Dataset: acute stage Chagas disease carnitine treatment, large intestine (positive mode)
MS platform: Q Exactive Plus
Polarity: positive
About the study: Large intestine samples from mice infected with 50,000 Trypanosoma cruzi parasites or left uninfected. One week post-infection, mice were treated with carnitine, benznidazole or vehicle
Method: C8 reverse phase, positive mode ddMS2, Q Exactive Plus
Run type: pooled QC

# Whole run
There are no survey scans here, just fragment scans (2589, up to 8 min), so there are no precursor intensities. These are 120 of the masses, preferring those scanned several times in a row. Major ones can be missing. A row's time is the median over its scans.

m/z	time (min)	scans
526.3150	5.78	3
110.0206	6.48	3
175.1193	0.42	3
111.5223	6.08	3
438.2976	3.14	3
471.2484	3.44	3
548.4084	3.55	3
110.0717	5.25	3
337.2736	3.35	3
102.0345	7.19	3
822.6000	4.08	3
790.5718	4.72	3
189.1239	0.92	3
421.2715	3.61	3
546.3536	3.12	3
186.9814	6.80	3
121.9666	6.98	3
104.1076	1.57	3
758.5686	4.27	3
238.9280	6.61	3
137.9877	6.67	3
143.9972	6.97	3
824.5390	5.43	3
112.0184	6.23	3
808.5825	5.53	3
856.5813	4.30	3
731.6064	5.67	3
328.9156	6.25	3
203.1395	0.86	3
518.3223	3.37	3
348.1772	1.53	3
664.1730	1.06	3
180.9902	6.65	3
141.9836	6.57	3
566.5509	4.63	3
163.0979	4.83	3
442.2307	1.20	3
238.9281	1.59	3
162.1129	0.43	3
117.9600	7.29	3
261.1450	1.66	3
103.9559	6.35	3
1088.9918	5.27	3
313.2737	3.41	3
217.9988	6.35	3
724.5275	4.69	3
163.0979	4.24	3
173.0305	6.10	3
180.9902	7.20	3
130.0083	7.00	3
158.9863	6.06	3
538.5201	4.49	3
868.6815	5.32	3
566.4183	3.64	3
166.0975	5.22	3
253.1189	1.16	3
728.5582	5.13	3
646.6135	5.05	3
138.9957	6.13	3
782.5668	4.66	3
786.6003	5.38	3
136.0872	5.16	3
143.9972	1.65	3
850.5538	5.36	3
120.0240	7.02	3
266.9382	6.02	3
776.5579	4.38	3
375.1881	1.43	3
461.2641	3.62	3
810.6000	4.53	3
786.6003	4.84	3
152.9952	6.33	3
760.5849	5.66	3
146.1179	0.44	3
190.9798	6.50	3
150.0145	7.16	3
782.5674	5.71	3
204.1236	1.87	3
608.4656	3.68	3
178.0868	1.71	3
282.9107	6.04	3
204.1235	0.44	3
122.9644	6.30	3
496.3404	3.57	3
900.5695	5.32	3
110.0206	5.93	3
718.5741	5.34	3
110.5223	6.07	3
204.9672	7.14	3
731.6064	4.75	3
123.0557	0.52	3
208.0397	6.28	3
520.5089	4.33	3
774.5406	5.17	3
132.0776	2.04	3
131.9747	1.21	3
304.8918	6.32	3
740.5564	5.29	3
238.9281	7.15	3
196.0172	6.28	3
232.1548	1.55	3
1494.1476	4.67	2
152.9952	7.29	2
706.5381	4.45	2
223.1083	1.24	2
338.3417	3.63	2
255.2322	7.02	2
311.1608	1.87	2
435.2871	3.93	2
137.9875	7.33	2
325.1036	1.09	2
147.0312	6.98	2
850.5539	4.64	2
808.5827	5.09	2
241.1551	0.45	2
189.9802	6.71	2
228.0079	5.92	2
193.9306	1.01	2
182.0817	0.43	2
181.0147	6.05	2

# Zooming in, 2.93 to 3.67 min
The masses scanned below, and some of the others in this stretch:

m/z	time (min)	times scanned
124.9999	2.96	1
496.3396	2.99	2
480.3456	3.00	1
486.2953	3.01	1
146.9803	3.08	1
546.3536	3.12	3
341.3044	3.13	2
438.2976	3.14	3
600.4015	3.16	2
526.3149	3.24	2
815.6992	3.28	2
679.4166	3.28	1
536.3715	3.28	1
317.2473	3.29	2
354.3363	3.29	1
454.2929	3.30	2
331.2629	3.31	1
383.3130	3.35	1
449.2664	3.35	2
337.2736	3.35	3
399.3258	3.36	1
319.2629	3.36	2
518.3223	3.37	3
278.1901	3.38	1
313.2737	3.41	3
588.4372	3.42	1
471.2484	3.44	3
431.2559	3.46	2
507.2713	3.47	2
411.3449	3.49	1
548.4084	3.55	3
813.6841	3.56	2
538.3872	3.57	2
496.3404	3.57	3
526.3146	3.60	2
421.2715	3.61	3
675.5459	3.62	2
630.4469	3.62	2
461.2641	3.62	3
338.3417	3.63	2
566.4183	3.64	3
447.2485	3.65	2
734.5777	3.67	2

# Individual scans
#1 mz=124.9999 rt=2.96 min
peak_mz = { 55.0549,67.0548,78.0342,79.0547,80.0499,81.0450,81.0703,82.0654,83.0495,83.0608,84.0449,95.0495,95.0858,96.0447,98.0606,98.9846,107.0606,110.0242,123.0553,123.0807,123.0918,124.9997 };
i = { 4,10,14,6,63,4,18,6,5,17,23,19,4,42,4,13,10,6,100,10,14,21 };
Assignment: Best ion formula, uncertain: C2H6O4P+. May be an in-source fragment.

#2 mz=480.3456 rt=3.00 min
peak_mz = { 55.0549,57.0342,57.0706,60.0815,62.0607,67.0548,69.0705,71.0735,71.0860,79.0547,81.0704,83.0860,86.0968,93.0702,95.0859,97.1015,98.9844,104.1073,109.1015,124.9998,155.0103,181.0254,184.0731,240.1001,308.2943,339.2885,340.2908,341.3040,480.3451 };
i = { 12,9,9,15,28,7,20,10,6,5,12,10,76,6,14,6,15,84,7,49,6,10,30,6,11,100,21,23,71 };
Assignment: Probably LPC O-16:1, C24H50NO6P, as [M+H]+. Confidence 0.85.
Fragment ions:
  55.0549 C4H7+
  57.0342 C3H5O+
  57.0706 C4H9+
  60.0815 C3H10N+
  62.0607 C2H8NO+
  67.0548 C5H7+
  69.0705 C5H9+
  71.0860 C5H11+
  79.0547 C6H7+
  81.0704 C6H9+
  83.0860 C6H11+
  86.0968 C5H12N+
  93.0702 C7H9+
  95.0859 C7H11+
  97.1015 C7H13+
  98.9844 H4O4P+
  104.1073 C5H14NO+
  109.1015 C8H13+
  124.9998 C2H6O4P+
  155.0103 C3H8O5P+
  184.0731 C5H15NO4P+
  240.1001 C8H19NO5P+
  308.2943 C20H38NO+
  339.2885 C21H39O3+
  341.3040 C21H41O3+
  480.3451 precursor

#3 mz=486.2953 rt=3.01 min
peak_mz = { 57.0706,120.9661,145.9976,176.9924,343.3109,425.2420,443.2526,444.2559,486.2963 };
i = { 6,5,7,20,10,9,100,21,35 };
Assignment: Composition C23H46NNaO6P+; not identified further. Confidence 0.95.
Fragment ions:
  57.0706 C4H9+
  145.9976 C2H6NNaO3P+
  176.9924 C3H7NaO5P+
  425.2420 C21H39NaO5P+
  443.2526 C21H41NaO6P+
  486.2963 precursor

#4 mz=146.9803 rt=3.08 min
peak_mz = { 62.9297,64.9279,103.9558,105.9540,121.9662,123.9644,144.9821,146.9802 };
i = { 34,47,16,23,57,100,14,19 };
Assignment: Reads as inorganic or metal-containing ion. Confidence 0.80.

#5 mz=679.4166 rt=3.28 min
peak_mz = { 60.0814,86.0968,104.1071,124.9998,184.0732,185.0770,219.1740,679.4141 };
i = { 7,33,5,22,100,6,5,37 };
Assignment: By mass alone: 86.0968 C5H12N+, 60.0814 C3H10N+.

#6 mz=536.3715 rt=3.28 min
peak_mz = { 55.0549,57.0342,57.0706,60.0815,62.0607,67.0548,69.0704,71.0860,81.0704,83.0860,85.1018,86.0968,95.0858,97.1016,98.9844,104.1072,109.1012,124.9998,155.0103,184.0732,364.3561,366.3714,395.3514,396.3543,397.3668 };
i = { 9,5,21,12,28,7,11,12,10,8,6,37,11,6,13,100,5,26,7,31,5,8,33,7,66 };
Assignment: Composition C27H55NO7P+; not identified further. Confidence 1.00.
Fragment ions:
  55.0549 C4H7+
  57.0342 C3H5O+
  57.0706 C4H9+
  60.0815 C3H10N+
  62.0607 C2H8NO+
  67.0548 C5H7+
  69.0704 C5H9+
  71.0860 C5H11+
  81.0704 C6H9+
  83.0860 C6H11+
  85.1018 C6H13+
  86.0968 C5H12N+
  95.0858 C7H11+
  97.1016 C7H13+
  98.9844 H4O4P+
  104.1072 C5H14NO+
  109.1012 C8H13+
  124.9998 C2H6O4P+
  155.0103 C3H8O5P+
  184.0732 C5H15NO4P+
  395.3514 C25H47O3+
  397.3668 C25H49O3+

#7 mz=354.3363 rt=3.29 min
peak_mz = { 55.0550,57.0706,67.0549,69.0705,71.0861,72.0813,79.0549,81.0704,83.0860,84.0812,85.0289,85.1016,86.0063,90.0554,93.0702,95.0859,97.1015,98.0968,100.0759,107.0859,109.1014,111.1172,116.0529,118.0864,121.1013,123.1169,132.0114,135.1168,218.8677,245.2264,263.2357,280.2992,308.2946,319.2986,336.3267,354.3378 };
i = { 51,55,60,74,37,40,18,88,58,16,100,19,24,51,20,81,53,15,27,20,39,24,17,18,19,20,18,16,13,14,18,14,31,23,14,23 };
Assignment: Best ion formula, uncertain: C22H44NO2+. Confidence 0.88.
Fragment ions:
  55.0550 C4H7+
  57.0706 C4H9+
  67.0549 C5H7+
  69.0705 C5H9+
  71.0861 C5H11+
  72.0813 C4H10N+
  79.0549 C6H7+
  81.0704 C6H9+
  83.0860 C6H11+
  84.0812 C5H10N+
  85.0289 C4H5O2+
  85.1016 C6H13+
  90.0554 C3H8NO2+
  93.0702 C7H9+
  95.0859 C7H11+
  97.1015 C7H13+
  98.0968 C6H12N+
  100.0759 C5H10NO+
  107.0859 C8H11+
  109.1014 C8H13+
  111.1172 C8H15+
  118.0864 C5H12NO2+
  121.1013 C9H13+
  123.1169 C9H15+
  135.1168 C10H15+
  280.2992 C19H38N+
  308.2946 C20H38NO+
  319.2986 C22H39O+
  336.3267 C22H42NO+
  354.3378 precursor

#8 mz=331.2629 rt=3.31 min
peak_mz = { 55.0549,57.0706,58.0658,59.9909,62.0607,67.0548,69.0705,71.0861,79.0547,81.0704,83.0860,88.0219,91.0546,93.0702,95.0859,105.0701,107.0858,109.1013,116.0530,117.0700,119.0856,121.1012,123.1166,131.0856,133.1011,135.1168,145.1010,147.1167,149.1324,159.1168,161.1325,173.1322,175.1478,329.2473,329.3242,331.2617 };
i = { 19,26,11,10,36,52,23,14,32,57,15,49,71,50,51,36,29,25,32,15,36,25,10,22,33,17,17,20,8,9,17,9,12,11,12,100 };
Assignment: By mass alone: 173.1322 C13H17+, 161.1325 C12H17+, 159.1168 C12H15+, 149.1324 C11H17+, 147.1167 C11H15+, 145.1010 C11H13+, 135.1168 C10H15+, 133.1011 C10H13+, 131.0856 C10H11+, 123.1166 C9H15+, 121.1012 C9H13+, 119.0856 C9H11+, 117.0700 C9H9+, 109.1013 C8H13+, 107.0858 C8H11+, 105.0701 C8H9+, 95.0859 C7H11+, 93.0702 C7H9+, 91.0546 C7H7+, 83.0860 C6H11+, 81.0704 C6H9+, 79.0547 C6H7+, 71.0861 C5H11+, 69.0705 C5H9+, 67.0548 C5H7+, 62.0607 C2H8NO+, 58.0658 C3H8N+, 57.0706 C4H9+, 55.0549 C4H7+.

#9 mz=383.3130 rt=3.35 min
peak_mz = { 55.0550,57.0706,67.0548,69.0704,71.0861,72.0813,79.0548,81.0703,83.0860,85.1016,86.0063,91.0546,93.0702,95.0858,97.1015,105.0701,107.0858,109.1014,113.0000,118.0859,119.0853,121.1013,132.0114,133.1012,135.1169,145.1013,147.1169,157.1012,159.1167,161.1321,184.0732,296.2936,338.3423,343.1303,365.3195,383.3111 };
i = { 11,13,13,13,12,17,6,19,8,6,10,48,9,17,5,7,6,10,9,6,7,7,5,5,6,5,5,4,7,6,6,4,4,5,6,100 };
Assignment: By mass alone: 161.1321 C12H17+, 159.1167 C12H15+, 157.1012 C12H13+, 147.1169 C11H15+, 145.1013 C11H13+, 135.1169 C10H15+, 133.1012 C10H13+, 121.1013 C9H13+, 119.0853 C9H11+, 118.0859 C5H12NO2+, 109.1014 C8H13+, 107.0858 C8H11+, 105.0701 C8H9+, 97.1015 C7H13+, 95.0858 C7H11+, 93.0702 C7H9+, 91.0546 C7H7+, 85.1016 C6H13+, 83.0860 C6H11+, 81.0703 C6H9+, 79.0548 C6H7+, 72.0813 C4H10N+, 71.0861 C5H11+, 69.0704 C5H9+, 67.0548 C5H7+, 57.0706 C4H9+, 55.0550 C4H7+.

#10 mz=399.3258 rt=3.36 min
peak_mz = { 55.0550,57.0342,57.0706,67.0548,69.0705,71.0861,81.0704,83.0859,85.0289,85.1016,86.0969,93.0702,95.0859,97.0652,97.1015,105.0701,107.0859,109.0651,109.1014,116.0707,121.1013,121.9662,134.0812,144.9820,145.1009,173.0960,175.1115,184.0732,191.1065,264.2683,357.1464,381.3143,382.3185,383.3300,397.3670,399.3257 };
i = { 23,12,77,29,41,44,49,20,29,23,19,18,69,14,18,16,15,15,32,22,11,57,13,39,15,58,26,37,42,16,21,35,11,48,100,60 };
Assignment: By mass alone: 145.1009 C11H13+, 134.0812 C5H12NO3+, 121.1013 C9H13+, 116.0707 C5H10NO2+, 109.1014 C8H13+, 109.0651 C7H9O+, 107.0859 C8H11+, 105.0701 C8H9+, 97.1015 C7H13+, 97.0652 C6H9O+, 95.0859 C7H11+, 93.0702 C7H9+, 86.0969 C5H12N+, 85.1016 C6H13+, 85.0289 C4H5O2+, 83.0859 C6H11+, 81.0704 C6H9+, 71.0861 C5H11+, 69.0705 C5H9+, 67.0548 C5H7+, 57.0706 C4H9+, 57.0342 C3H5O+, 55.0550 C4H7+.

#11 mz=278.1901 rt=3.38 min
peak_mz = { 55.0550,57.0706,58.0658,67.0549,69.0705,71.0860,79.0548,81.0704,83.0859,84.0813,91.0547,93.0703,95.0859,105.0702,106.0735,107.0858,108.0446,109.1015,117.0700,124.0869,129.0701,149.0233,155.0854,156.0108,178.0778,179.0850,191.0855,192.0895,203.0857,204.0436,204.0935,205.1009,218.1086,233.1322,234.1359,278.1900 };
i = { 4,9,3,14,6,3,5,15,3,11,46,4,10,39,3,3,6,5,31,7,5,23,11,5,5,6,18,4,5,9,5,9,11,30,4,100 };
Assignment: Composition C20H24N+; not identified further. Confidence 1.00.
Fragment ions:
  55.0550 C4H7+
  57.0706 C4H9+
  58.0658 C3H8N+
  67.0549 C5H7+
  69.0705 C5H9+
  71.0860 C5H11+
  79.0548 C6H7+
  81.0704 C6H9+
  83.0859 C6H11+
  84.0813 C5H10N+
  91.0547 C7H7+
  93.0703 C7H9+
  95.0859 C7H11+
  105.0702 C8H9+
  107.0858 C8H11+
  109.1015 C8H13+
  117.0700 C9H9+
  129.0701 C10H9+
  155.0854 C12H11+
  178.0778 C14H10+•
  179.0850 C14H11+
  191.0855 C15H11+
  204.0935 C16H12+•
  205.1009 C16H13+
  218.1086 C17H14+•
  233.1322 C18H17+
  278.1900 precursor

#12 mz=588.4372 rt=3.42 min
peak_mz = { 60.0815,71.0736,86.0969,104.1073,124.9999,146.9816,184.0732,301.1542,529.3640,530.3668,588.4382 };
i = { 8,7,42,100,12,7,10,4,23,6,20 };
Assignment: Probably LPC O-22:0, C30H64NO6P, as [M+Na]+. Confidence 0.73.
Fragment ions:
  60.0815 C3H10N+
  86.0969 C5H12N+
  104.1073 C5H14NO+
  146.9816 C2H5NaO4P+
  301.1542 C13H27NaO4P+
  529.3640 C27H55NaO6P+
  588.4382 precursor

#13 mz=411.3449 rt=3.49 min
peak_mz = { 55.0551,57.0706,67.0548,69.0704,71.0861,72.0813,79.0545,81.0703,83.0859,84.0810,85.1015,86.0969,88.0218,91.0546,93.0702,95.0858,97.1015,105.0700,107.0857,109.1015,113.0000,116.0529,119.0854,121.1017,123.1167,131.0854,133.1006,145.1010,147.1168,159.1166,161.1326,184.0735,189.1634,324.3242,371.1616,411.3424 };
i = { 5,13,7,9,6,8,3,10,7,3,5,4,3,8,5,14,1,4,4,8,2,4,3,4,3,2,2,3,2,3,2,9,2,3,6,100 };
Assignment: By mass alone: 161.1326 C12H17+, 159.1166 C12H15+, 147.1168 C11H15+, 145.1010 C11H13+, 131.0854 C10H11+, 123.1167 C9H15+, 121.1017 C9H13+, 119.0854 C9H11+, 109.1015 C8H13+, 107.0857 C8H11+, 105.0700 C8H9+, 97.1015 C7H13+, 95.0858 C7H11+, 93.0702 C7H9+, 91.0546 C7H7+, 86.0969 C5H12N+, 85.1015 C6H13+, 84.0810 C5H10N+, 83.0859 C6H11+, 81.0703 C6H9+, 79.0545 C6H7+, 72.0813 C4H10N+, 71.0861 C5H11+, 69.0704 C5H9+, 67.0548 C5H7+, 57.0706 C4H9+, 55.0551 C4H7+.

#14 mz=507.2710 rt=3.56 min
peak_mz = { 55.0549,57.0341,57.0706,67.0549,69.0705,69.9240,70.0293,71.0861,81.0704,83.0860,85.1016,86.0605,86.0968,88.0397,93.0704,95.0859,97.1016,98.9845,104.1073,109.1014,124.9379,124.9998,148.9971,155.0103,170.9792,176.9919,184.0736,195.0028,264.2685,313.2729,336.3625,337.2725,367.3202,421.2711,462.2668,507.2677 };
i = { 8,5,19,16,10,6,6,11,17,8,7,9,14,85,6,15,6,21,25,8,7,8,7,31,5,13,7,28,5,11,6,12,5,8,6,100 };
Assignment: By mass alone: 109.1014 C8H13+, 104.1073 C5H14NO+, 97.1016 C7H13+, 95.0859 C7H11+, 93.0704 C7H9+, 88.0397 C3H6NO2+, 86.0968 C5H12N+, 86.0605 C4H8NO+, 85.1016 C6H13+, 83.0860 C6H11+, 81.0704 C6H9+, 71.0861 C5H11+, 70.0293 C3H4NO+, 69.0705 C5H9+, 67.0549 C5H7+, 57.0706 C4H9+, 57.0341 C3H5O+, 55.0549 C4H7+.

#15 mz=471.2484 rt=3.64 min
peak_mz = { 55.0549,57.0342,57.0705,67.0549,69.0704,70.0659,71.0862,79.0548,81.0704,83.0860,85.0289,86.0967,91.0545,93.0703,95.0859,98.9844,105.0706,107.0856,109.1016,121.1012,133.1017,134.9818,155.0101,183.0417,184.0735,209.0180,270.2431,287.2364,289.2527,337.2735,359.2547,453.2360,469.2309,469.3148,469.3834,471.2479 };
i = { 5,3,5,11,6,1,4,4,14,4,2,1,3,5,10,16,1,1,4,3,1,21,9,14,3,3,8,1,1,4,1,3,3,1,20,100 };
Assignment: Ion C22H41NaO7P+, likely [M+Na]+ of C22H41O7P; structure open. Confidence 0.84.
Fragment ions:
  55.0549 C4H7+
  57.0342 C3H5O+
  57.0705 C4H9+
  67.0549 C5H7+
  69.0704 C5H9+
  71.0862 C5H11+
  79.0548 C6H7+
  81.0704 C6H9+
  83.0860 C6H11+
  85.0289 C4H5O2+
  91.0545 C7H7+
  93.0703 C7H9+
  95.0859 C7H11+
  105.0706 C8H9+
  107.0856 C8H11+
  109.1016 C8H13+
  121.1012 C9H13+
  133.1017 C10H13+
  134.9818 CH5NaO4P+
  209.0180 C4H11NaO6P+
  289.2527 C20H33O+
  359.2547 C21H36NaO3+
  471.2479 precursor
Candidates for C22H41O7P [M+Na]+, with the chance of each:
  CCCCCC=CCC=CCCCCCCCC(=O)OCC(O)COP(=O)(O)OC 0.48
  CCCCCC=CCC=CCCCCCCCC(=O)OC(CO)COP(=O)(O)OC (in silico) 0.04
  not listed 0.48

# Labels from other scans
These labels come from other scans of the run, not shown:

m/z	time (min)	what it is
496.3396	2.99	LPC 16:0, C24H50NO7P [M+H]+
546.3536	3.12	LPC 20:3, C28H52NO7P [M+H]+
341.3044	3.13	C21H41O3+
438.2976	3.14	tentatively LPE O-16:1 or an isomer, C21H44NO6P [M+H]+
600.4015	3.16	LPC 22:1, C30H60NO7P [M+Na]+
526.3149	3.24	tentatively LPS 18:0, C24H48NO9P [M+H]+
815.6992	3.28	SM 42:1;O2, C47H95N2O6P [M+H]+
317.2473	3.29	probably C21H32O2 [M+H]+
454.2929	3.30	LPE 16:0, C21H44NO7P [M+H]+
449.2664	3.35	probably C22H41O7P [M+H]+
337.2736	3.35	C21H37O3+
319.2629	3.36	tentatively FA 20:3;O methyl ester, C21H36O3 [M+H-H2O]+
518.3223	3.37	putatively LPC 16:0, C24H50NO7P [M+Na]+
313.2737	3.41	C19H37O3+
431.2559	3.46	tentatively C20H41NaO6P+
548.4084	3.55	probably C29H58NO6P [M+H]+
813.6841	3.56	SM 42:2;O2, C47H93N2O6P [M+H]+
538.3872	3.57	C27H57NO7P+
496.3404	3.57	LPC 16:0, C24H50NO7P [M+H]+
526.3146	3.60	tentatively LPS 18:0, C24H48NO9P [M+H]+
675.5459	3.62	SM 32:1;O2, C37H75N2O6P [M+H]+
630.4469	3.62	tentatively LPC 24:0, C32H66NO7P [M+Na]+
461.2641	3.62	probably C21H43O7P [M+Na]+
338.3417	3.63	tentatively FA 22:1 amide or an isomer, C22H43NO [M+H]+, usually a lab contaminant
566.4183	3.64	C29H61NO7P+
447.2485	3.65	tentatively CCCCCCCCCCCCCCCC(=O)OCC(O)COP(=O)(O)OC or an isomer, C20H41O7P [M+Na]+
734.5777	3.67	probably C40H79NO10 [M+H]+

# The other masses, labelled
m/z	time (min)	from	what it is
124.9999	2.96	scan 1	tentatively C2H6O4P+
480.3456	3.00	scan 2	likely LPC O-16:1, C24H50NO6P [M+H]+
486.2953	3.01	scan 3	C23H46NNaO6P+
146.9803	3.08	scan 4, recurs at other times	probably an inorganic or metal-containing ion (perhaps background, or a peak's tail)
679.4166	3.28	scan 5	unassigned
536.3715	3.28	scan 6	C27H55NO7P+
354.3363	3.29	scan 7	tentatively C22H44NO2+
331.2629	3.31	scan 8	unassigned
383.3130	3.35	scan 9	unassigned
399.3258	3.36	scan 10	unassigned
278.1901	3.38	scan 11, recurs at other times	C20H24N+ (perhaps background, or a peak's tail)
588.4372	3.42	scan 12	likely LPC O-22:0, C30H64NO6P [M+Na]+
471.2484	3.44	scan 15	probably C22H41O7P [M+Na]+
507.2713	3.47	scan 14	unassigned
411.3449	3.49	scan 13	unassigned
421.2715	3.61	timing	probably [M+H-H2O]+ of the molecule that gives 461.2641 (C21H43O7P)

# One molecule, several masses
- At 3.62 min, 2 masses probably come from one molecule, C21H43O7P: 461.2641 [M+Na]+ and 421.2715 [M+H-H2O]+.